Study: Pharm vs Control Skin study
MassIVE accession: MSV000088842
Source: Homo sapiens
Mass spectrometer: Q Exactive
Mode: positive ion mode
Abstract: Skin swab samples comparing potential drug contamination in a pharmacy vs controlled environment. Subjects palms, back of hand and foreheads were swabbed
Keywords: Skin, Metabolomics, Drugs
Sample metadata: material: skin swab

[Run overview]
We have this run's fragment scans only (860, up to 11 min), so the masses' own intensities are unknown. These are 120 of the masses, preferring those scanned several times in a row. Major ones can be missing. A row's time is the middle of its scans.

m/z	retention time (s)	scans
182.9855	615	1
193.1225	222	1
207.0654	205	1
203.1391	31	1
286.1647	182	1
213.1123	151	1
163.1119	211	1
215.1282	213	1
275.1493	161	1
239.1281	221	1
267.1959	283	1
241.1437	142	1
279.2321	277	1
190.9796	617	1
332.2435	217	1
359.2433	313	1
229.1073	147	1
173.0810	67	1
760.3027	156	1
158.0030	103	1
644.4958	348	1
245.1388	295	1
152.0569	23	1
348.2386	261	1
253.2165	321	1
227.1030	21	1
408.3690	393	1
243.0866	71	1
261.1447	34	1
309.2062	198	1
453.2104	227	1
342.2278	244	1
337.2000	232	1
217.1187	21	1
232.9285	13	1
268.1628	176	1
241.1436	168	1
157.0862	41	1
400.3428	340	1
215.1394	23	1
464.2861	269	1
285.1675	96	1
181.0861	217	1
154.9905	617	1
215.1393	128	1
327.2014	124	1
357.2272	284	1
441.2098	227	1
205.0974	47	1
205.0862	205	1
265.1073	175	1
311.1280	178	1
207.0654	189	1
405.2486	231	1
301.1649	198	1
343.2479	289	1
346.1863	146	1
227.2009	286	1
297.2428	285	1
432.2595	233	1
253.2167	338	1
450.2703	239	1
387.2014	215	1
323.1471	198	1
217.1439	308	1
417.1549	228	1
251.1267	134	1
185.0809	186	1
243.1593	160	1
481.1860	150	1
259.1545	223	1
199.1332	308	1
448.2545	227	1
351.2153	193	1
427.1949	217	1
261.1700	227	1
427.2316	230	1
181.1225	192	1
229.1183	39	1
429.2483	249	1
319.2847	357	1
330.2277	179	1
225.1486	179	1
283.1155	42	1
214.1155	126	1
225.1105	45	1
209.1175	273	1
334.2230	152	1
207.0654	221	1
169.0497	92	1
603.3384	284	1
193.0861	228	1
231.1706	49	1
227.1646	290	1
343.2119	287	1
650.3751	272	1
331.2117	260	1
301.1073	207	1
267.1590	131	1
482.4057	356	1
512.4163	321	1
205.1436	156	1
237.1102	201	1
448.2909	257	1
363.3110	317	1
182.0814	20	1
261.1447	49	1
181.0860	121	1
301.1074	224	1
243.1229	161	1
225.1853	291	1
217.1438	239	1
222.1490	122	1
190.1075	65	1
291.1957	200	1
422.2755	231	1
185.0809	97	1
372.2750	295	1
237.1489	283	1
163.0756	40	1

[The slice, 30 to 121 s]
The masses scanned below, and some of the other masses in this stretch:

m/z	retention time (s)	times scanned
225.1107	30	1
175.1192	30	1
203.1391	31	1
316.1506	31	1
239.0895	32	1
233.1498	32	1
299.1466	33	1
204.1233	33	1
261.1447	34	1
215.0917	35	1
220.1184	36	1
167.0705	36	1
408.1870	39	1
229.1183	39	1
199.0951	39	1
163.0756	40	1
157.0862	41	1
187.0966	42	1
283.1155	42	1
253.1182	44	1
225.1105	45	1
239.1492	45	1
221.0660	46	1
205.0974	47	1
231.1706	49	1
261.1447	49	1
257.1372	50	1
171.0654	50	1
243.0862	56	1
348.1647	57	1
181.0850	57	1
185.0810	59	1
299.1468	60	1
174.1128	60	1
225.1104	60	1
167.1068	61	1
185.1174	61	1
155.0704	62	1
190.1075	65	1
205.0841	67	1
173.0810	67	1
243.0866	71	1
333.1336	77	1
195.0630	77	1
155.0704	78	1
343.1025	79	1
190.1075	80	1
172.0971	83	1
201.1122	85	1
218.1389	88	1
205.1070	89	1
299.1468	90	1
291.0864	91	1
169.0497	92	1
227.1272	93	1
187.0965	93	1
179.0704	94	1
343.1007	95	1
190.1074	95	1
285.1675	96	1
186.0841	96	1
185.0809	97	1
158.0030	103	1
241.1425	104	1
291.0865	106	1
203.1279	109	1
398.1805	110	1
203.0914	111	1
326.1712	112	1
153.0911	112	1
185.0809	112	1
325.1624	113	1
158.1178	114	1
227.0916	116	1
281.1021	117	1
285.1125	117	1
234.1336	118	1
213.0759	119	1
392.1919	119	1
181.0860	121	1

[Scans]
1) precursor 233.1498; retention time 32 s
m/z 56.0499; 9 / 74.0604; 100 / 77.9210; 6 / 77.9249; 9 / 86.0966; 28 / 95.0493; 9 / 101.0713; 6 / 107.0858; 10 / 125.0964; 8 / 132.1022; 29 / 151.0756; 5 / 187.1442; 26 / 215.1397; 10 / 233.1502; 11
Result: Likely formula C10H20N2O4 ([M+H]+, ion C10H21N2O4+). Estimated probability 0.96. Likely class: Carboxylic acids and derivatives.
Peaks:
  56.0499 C3H6N+ loss of C7H15NO4
  74.0604 C3H8NO+ loss of C7H13NO3
  86.0966 C5H12N+ loss of C5H9NO4
  95.0493 C6H7O+
  101.0713 C4H9N2O+ loss of C6H12O3
  107.0858 C8H11+
  125.0964 C8H13O+ loss of C2H8N2O3
  132.1022 C6H14NO2+ loss of C4H7NO2
  151.0756 C9H11O2+
  187.1442 C9H19N2O2+ loss of CH2O2
  215.1397 C10H19N2O3+ loss of H2O
  233.1502 precursor

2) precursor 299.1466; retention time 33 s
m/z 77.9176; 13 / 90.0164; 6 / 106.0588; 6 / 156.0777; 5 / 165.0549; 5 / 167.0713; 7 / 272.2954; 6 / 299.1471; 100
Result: Tentative composition C13H24NaO6+. This scan alone may not settle the call.

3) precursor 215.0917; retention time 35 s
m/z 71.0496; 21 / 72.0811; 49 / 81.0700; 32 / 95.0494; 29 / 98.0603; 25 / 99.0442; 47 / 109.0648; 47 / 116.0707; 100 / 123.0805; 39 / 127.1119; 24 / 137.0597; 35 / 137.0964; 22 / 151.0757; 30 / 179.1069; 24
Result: Precursor loses CH2O2 + H2O to 151.0757. Fragments with one fitting formula: 151.0757 C9H11O2+, 137.0964 C9H13O+, 127.1119 C8H15O+, 109.0648 C7H9O+, 99.0442 C5H7O2+, 98.0603 C5H8NO+, 95.0494 C6H7O+, 81.0700 C6H9+, 72.0811 C4H10N+, 71.0496 C4H7O+. No formula scored well. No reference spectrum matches.

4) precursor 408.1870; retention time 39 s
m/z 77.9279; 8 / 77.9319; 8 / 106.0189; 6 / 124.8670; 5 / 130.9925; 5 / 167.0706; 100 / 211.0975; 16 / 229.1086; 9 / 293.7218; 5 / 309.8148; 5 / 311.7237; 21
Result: Tentative composition C17H30NO10+. This scan alone may not settle the call. Estimated probability 0.76.
Peaks:
  167.0706 C9H11O3+
  211.0975 C11H15O4+ loss of C6H15NO6
Candidates for C17H26O10 [M+NH4]+, with the chance of each:
  Todatriol glucoside, COc1cc(CC(O)COC2OC(CO)C(O)C(O)C2O)cc(O)c1OC (0.17)
  other (0.83)

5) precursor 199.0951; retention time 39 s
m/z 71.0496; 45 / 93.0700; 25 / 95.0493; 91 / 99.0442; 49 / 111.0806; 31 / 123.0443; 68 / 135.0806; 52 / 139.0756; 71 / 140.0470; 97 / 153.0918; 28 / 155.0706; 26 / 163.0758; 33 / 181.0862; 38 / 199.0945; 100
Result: Fragments with one fitting formula: 155.0706 C8H11O3+, 139.0756 C8H11O2+, 135.0806 C9H11O+, 123.0443 C7H7O2+, 111.0806 C7H11O+, 99.0442 C5H7O2+, 95.0493 C6H7O+, 93.0700 C7H9+, 71.0496 C4H7O+. No formula scored well. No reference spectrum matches.

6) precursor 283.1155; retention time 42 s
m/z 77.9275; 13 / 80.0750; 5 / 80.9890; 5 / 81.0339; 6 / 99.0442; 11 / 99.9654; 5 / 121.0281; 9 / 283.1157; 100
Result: The ion is C12H20NaO6+. This scan alone may not settle the call.

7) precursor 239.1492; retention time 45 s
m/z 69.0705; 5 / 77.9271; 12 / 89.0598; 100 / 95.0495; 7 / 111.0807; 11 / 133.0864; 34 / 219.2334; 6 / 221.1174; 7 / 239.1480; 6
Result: Tentatively pentaethylene glycol, OCCOCCOCCOCCOCCO (C10H22O6, [M+H]+). Estimated probability 0.69.
Peaks:
  69.0705 C5H9+
  89.0598 C4H9O2+ loss of C6H14O4
  95.0495 C6H7O+
  111.0807 C7H11O+
  133.0864 C6H13O3+ loss of C4H10O3
  239.1480 precursor
Candidates for C10H22O6 [M+H]+, with the chance of each:
  pentaethylene glycol, OCCOCCOCCOCCOCCO (0.69)
  other (0.31)

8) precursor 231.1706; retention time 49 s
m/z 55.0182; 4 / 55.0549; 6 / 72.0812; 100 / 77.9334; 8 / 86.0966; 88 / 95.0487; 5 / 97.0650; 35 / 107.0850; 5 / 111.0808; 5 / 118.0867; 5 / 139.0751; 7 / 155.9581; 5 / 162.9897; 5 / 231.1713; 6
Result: Tentatively ValylIsoleucine, CCC(C)C(NC(=O)C(N)C(C)C)C(=O)O or a related isomer (C11H22N2O3, [M+H]+). Estimated probability 0.53. Likely class: Carboxylic acids and derivatives.
Peaks:
  55.0182 C3H3O+ loss of C8H20N2O2
  55.0549 C4H7+ loss of C7H16N2O3
  72.0812 C4H10N+ loss of C7H13NO3
  86.0966 C5H12N+ loss of C6H11NO3
  95.0487 C6H7O+
  97.0650 C6H9O+ loss of C5H14N2O2
  107.0850 C8H11+
  111.0808 C7H11O+ loss of C4H12N2O2
  118.0867 C5H12NO2+ loss of C6H11NO
  139.0751 C8H11O2+
  231.1713 precursor

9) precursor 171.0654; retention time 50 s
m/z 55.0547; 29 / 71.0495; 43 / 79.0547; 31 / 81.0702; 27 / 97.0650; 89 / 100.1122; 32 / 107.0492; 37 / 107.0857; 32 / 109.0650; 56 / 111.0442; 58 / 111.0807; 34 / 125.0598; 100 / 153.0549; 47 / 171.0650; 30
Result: Likely formula C8H10O4 ([M+H]+, ion C8H11O4+). Estimated probability 0.77.
Peaks:
  55.0547 C4H7+ loss of C4H4O4
  71.0495 C4H7O+ loss of C4H4O3
  79.0547 C6H7+ loss of C2H4O4
  81.0702 C6H9+ loss of C2H2O4
  97.0650 C6H9O+ loss of C2H2O3
  107.0492 C7H7O+ loss of CH2O2 + H2O
  109.0650 C7H9O+ loss of CH2O3
  111.0442 C6H7O2+ loss of C2H4O2
  125.0598 C7H9O2+ loss of CH2O2
  153.0549 C8H9O3+ loss of H2O
  171.0650 precursor
Candidates for C8H10O4 [M+H]+, with the chance of each:
  3,4-dihydroxyphenylglycol, OCC(O)c1ccc(O)c(O)c1 (0.07)
  1,6-dihydroxy-2-methylcyclohexa-2,4-dienecarboxylic acid, CC1=CC=CC(O)C1(O)C(=O)O (0.03)
  other (0.90)

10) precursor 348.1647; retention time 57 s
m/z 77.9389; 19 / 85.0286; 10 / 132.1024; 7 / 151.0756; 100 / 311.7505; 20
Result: Tentative composition C15H26NO8+. Estimated probability 0.65.
Peaks:
  85.0286 C4H5O2+
  151.0756 C9H11O2+ loss of C6H15NO6

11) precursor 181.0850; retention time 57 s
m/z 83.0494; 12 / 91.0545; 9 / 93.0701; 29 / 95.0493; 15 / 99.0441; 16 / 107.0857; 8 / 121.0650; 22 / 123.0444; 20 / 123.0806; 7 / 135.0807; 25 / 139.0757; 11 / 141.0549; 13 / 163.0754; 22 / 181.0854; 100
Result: Precursor loses H2O to 163.0754, CH2O2 to 135.0807, C2H4O2 to 121.0650, C2H2O3 to 107.0857. Fragments with one fitting formula: 141.0549 C7H9O3+, 139.0757 C8H11O2+, 135.0807 C9H11O+, 123.0444 C7H7O2+, 121.0650 C8H9O+, 107.0857 C8H11+, 99.0441 C5H7O2+, 95.0493 C6H7O+, 93.0701 C7H9+, 91.0545 C7H7+, 83.0494 C5H7O+. No formula scored well. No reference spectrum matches.

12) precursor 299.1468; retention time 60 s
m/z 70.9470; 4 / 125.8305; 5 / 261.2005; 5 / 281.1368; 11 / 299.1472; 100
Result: The ion is C13H24NaO6+. This scan alone may not settle the call.

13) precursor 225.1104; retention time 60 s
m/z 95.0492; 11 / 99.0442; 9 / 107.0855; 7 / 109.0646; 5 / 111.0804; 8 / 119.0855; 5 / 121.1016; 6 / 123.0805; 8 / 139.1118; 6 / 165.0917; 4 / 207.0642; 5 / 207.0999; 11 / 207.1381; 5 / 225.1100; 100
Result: Precursor loses H2O to 207.0999. Fragments with one fitting formula: 139.1118 C9H15O+, 119.0855 C9H11+, 111.0804 C7H11O+, 109.0646 C7H9O+, 107.0855 C8H11+, 99.0442 C5H7O2+, 95.0492 C6H7O+. Tentative formulas, best first: C10H18NaO4+ 0.13. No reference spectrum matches.

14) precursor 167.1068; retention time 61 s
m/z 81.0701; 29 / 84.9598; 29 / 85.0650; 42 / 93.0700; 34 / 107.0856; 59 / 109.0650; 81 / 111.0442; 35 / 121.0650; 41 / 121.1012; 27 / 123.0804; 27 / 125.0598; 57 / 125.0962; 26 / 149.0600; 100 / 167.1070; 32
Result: Likely formula C10H14O2 ([M+H]+, ion C10H15O2+). Estimated probability 0.85.
Peaks:
  81.0701 C6H9+ loss of C4H6O2
  85.0650 C5H9O+ loss of C5H6O
  93.0700 C7H9+ loss of C3H6O2
  107.0856 C8H11+ loss of C2H4O2
  109.0650 C7H9O+ loss of C3H6O
  111.0442 C6H7O2+ loss of C4H8
  121.0650 C8H9O+ loss of C2H6O
  121.1012 C9H13+ loss of CH2O2
  125.0598 C7H9O2+ loss of C3H6
  125.0962 C8H13O+ loss of C2H2O
  167.1070 precursor

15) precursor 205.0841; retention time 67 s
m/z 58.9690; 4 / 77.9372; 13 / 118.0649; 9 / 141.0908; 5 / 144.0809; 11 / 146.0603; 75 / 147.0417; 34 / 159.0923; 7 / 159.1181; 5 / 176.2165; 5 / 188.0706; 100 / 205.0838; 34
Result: Tentative composition C10H14NaO3+. This ion alone may not settle the call. Much of the strong signal is not assigned to this ion.

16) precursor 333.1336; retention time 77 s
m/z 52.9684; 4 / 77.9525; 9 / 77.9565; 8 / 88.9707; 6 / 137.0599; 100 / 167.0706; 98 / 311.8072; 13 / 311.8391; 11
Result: Tentative composition C18H21O6+. Estimated probability 0.87.
Peaks:
  137.0599 C8H9O2+ loss of C10H12O4
  167.0706 C9H11O3+ loss of C9H10O3

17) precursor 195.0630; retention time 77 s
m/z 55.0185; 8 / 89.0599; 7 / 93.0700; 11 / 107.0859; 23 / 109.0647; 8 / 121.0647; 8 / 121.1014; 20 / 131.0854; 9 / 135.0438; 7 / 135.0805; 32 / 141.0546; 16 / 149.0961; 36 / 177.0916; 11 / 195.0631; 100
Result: Tentative composition C8H12NaO4+.

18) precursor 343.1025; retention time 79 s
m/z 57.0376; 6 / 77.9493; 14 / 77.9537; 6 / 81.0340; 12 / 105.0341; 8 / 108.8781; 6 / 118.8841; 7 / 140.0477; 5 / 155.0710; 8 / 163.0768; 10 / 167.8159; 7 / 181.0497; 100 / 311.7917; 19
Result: Tentative composition C15H19O9+. This scan alone may not settle the call. Estimated probability 0.72.
Peaks:
  81.0340 C5H5O+
  105.0341 C7H5O+
  155.0710 C8H11O3+ loss of C7H8O6
  181.0497 C9H9O4+ loss of C6H10O5

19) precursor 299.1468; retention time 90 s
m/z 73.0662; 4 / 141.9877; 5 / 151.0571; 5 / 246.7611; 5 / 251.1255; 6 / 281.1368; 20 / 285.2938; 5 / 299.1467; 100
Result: Tentative composition C13H24NaO6+. Estimated probability 0.74.
Peaks:
  251.1255 C12H20NaO4+ loss of CH4O2
  281.1368 C13H22NaO5+ loss of H2O
  299.1467 precursor

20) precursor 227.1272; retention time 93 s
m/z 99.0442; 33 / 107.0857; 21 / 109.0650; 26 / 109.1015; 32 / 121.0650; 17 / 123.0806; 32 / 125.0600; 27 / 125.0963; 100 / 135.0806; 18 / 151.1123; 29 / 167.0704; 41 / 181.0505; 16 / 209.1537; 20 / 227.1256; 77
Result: Fragments with one fitting formula: 151.1123 C10H15O+, 135.0806 C9H11O+, 125.0963 C8H13O+, 125.0600 C7H9O2+, 121.0650 C8H9O+, 109.1015 C8H13+, 109.0650 C7H9O+, 107.0857 C8H11+, 99.0442 C5H7O2+. No formula scored well. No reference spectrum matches.

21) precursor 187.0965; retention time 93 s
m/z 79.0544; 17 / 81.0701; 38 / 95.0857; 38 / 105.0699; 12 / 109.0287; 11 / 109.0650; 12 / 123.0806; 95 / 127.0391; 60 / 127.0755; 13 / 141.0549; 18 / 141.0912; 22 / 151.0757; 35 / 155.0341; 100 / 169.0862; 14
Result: Likely formula C9H14O4 ([M+H]+, ion C9H15O4+). Estimated probability 0.91.
Peaks:
  79.0544 C6H7+ loss of C3H8O4
  81.0701 C6H9+ loss of C3H6O4
  95.0857 C7H11+ loss of C2H4O4
  105.0699 C8H9+
  109.0287 C6H5O2+
  109.0650 C7H9O+ loss of C2H6O3
  127.0391 C6H7O3+ loss of C3H8O
  127.0755 C7H11O2+ loss of C2H4O2
  141.0549 C7H9O3+ loss of C2H6O
  141.0912 C8H13O2+ loss of CH2O2
  151.0757 C9H11O2+ loss of 2 H2O
  169.0862 C9H13O3+ loss of H2O

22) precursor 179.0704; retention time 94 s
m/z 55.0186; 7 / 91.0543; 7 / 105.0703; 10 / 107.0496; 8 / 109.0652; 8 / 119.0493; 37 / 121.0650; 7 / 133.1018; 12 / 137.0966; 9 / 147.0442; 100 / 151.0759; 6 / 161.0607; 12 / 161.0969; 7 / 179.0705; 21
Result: Tentatively Methyl 4-hydroxycinnamate, COC(=O)C=Cc1ccc(O)cc1 or a related isomer (C10H10O3, [M+H]+). Estimated probability 0.52.
Peaks:
  55.0186 C3H3O+ loss of C7H8O2
  91.0543 C7H7+ loss of C3H4O3
  105.0703 C8H9+ loss of C2H2O3
  107.0496 C7H7O+ loss of C3H4O2
  109.0652 C7H9O+ loss of C3H2O2
  119.0493 C8H7O+ loss of C2H4O2
  121.0650 C8H9O+ loss of C2H2O2
  147.0442 C9H7O2+ loss of CH4O
  151.0759 C9H11O2+ loss of CO
  161.0607 C10H9O2+ loss of H2O
  179.0705 precursor
Candidates for C10H10O3 [M+H]+, with the chance of each:
  Methyl 4-hydroxycinnamate, COC(=O)C=Cc1ccc(O)cc1 (0.38)
  Coniferyl aldehyde, COc1cc(C=CC=O)ccc1O (0.07)
  other (0.55)

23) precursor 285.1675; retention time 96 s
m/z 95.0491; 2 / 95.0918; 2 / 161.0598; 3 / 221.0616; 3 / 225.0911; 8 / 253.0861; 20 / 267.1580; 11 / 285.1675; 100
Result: Precursor loses H2O to 267.1580. No formula scored well. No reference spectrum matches.

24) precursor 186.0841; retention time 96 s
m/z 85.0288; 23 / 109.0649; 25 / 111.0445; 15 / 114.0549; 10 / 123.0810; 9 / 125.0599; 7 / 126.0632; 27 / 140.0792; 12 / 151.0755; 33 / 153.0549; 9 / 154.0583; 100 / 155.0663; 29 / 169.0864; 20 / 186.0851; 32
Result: The ion is C9H13O4+. What was isolated is the M+1 isotope of that ion.

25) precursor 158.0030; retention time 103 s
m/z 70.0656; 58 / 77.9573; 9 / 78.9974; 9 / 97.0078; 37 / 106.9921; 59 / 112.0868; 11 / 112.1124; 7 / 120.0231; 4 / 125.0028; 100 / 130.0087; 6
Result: No formula scored well. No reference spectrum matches.

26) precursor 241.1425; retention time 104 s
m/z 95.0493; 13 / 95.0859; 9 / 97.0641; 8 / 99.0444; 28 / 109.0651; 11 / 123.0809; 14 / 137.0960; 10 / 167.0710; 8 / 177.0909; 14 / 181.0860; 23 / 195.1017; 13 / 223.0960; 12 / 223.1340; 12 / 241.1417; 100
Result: Precursor loses C2H6O to 195.1017. Fragments with one fitting formula: 167.0710 C9H11O3+, 137.0960 C9H13O+, 109.0651 C7H9O+, 99.0444 C5H7O2+, 95.0859 C7H11+, 95.0493 C6H7O+. No formula scored well. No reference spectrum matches.

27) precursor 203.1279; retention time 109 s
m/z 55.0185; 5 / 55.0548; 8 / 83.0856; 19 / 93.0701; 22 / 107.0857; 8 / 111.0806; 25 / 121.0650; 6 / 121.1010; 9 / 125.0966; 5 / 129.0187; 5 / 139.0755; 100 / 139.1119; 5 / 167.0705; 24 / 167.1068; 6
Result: Tentatively Sebacic acid, O=C(O)CCCCCCCCC(=O)O or a related isomer (C10H18O4, [M+H]+). Estimated probability 0.52.
Peaks:
  55.0185 C3H3O+ loss of C7H16O3
  55.0548 C4H7+ loss of C6H12O4
  83.0856 C6H11+ loss of C4H8O4
  93.0701 C7H9+
  107.0857 C8H11+
  111.0806 C7H11O+ loss of C3H8O3
  121.0650 C8H9O+
  121.1010 C9H13+
  125.0966 C8H13O+ loss of C2H6O3
  139.0755 C8H11O2+
  139.1119 C9H15O+ loss of CH2O2 + H2O
  167.1068 C10H15O2+ loss of 2 H2O
Candidates for C10H18O4 [M+H]+, with the chance of each:
  Sebacic acid, O=C(O)CCCCCCCCC(=O)O (0.43)
  other (0.57)

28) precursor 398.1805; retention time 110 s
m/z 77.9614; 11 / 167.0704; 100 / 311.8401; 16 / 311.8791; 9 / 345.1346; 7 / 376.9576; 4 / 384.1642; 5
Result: Tentative composition C19H28NO8+. This scan alone may not settle the call. Estimated probability 0.84.
Peaks:
  167.0704 C9H11O3+
  345.1346 C19H21O6+ loss of 2 H2O + NH3

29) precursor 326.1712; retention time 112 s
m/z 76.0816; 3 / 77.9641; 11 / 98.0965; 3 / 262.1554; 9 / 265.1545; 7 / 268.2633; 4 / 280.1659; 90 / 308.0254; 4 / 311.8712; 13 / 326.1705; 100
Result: Tentative composition C15H24N3O5+. Estimated probability 0.74.
Peaks:
  262.1554 C14H20N3O2+ loss of CH2O2 + H2O
  265.1545 C14H21N2O3+ loss of CH3NO2
  280.1659 C14H22N3O3+ loss of CH2O2
  326.1705 precursor
Candidates for C15H23N3O5 [M+H]+, with the chance of each:
  CCCCC(NC(=O)CN1C(=O)NC(C)(C2CC2)C1=O)C(=O)O (0.12)
  other (0.88)

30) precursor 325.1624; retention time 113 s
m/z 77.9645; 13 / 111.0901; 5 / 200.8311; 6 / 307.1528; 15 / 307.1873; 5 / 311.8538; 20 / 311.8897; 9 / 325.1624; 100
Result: The ion is C15H26NaO6+. This scan alone may not settle the call.

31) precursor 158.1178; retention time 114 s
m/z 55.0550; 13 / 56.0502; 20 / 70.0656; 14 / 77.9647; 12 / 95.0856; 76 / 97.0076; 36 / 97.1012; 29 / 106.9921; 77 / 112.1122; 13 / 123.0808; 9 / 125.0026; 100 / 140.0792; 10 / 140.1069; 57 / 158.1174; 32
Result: The ion is C8H16NO2+.

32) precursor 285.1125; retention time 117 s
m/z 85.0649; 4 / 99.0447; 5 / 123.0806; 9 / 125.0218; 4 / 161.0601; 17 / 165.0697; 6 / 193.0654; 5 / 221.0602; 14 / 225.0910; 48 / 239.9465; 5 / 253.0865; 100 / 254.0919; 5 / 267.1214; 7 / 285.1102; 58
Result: Precursor loses CH4O to 253.0865, C2H4O2 to 225.0910. Tentative formulas, best first: C17H17O4+ 0.85. Top candidate: [M+H]+ of C17H16O4. Assuming C17H17O4+: assigned product ions: 253.0865 C16H13O3+, 225.0910 C15H13O2+, 221.0602 C15H9O2+, 193.0654 C14H9O+, 165.0697 C13H9+, 161.0601 C10H9O2+, 99.0447 C5H7O2+, 85.0649 C5H9O+. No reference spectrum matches.

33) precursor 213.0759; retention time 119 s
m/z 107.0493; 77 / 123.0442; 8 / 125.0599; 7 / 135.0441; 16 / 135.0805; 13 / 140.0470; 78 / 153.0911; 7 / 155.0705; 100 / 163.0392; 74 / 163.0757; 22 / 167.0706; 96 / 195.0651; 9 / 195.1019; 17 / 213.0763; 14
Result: Tentatively Danielone, COc1cc(C(=O)CO)cc(OC)c1O (C10H12O5, [M+H]+). Estimated probability 0.67.
Peaks:
  107.0493 C7H7O+ loss of C3H6O4
  123.0442 C7H7O2+ loss of C3H6O3
  125.0599 C7H9O2+ loss of C3H4O3
  135.0441 C8H7O2+ loss of C2H6O3
  135.0805 C9H11O+ loss of CH2O4
  140.0470 C7H8O3+•
  155.0705 C8H11O3+ loss of C2H2O2
  163.0392 C9H7O3+
  167.0706 C9H11O3+ loss of CH2O2
  195.0651 C10H11O4+ loss of H2O
  213.0763 precursor
Candidates for C10H12O5 [M+H]+, with the chance of each:
  Danielone, COc1cc(C(=O)CO)cc(OC)c1O (0.67)
  other (0.33)

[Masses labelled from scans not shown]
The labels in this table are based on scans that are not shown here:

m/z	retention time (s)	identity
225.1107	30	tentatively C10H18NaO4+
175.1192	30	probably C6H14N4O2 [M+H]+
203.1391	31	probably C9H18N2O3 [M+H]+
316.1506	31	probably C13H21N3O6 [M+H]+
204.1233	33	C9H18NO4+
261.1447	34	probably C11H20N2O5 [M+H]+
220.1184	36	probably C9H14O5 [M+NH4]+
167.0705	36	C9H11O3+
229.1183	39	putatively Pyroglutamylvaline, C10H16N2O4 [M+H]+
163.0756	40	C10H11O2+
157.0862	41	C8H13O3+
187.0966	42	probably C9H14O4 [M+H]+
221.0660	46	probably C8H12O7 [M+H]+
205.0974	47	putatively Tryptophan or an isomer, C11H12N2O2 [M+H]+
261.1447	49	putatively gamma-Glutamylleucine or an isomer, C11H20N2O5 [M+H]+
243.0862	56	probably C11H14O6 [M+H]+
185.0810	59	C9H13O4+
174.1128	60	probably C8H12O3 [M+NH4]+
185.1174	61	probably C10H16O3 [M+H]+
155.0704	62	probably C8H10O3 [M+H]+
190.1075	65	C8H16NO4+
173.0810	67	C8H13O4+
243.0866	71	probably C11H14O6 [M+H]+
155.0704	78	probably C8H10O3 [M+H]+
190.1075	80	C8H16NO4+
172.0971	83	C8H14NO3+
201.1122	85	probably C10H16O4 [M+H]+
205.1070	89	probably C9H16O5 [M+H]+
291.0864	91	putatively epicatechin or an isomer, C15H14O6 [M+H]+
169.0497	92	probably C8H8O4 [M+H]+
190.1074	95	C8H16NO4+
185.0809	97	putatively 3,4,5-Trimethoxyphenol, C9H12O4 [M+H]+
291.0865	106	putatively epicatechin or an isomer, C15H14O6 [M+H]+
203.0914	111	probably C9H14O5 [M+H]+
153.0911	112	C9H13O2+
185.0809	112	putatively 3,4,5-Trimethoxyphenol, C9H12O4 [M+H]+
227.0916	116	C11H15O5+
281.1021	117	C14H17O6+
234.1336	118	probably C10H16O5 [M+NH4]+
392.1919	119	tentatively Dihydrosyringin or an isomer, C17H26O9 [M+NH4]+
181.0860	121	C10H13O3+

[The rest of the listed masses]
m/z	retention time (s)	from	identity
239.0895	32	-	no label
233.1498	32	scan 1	probably C10H20N2O4 [M+H]+
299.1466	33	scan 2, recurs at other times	tentatively C13H24NaO6+ (perhaps background, or a peak's tail)
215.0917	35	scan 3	no label
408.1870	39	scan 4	tentatively C17H30NO10+
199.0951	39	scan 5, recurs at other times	no label (perhaps background, or a peak's tail)
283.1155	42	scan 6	probably C12H20NaO6+
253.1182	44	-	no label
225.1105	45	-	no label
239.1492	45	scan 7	tentatively pentaethylene glycol, C10H22O6 [M+H]+, usually a lab contaminant
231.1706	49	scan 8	tentatively ValylIsoleucine or an isomer, C11H22N2O3 [M+H]+
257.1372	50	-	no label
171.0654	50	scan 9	probably C8H10O4 [M+H]+
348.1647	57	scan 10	tentatively C15H26NO8+
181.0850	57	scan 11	no label
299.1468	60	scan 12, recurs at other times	probably C13H24NaO6+ (perhaps background, or a peak's tail)
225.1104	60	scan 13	no label
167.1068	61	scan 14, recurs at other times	probably C10H14O2 [M+H]+ (perhaps background, or a peak's tail)
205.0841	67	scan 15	tentatively C10H14NaO3+ (the spectrum may be mixed)
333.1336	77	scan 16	tentatively C18H21O6+
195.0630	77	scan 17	tentatively C8H12NaO4+
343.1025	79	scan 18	tentatively C15H19O9+
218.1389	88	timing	probably [M+NH4]+ of the molecule that gives 201.1122 (C10H16O4)
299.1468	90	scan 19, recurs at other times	tentatively C13H24NaO6+ (perhaps background, or a peak's tail)
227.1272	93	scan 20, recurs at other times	no label (perhaps background, or a peak's tail)
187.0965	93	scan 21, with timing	probably [M+H-H2O]+ of the molecule that gives 205.1070 (C9H16O5)
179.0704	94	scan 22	tentatively Methyl 4-hydroxycinnamate or an isomer, C10H10O3 [M+H]+
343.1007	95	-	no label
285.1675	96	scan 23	no label
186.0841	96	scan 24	perhaps an isotope peak of C9H13O4+
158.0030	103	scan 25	no label
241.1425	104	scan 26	no label
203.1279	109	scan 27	tentatively Sebacic acid or an isomer, C10H18O4 [M+H]+
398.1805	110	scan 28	tentatively C19H28NO8+
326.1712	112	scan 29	tentatively C15H24N3O5+
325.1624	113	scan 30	probably C15H26NaO6+
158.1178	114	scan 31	probably C8H16NO2+
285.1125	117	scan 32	no label
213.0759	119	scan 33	tentatively Danielone, C10H12O5 [M+H]+

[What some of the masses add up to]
- At 85 s, 2 masses probably come from one molecule, C10H16O4: 201.1122 [M+H]+ and 218.1389 [M+NH4]+.
- At 89 s, 2 masses probably come from one molecule, C9H16O5: 205.1070 [M+H]+ and 187.0965 [M+H-H2O]+.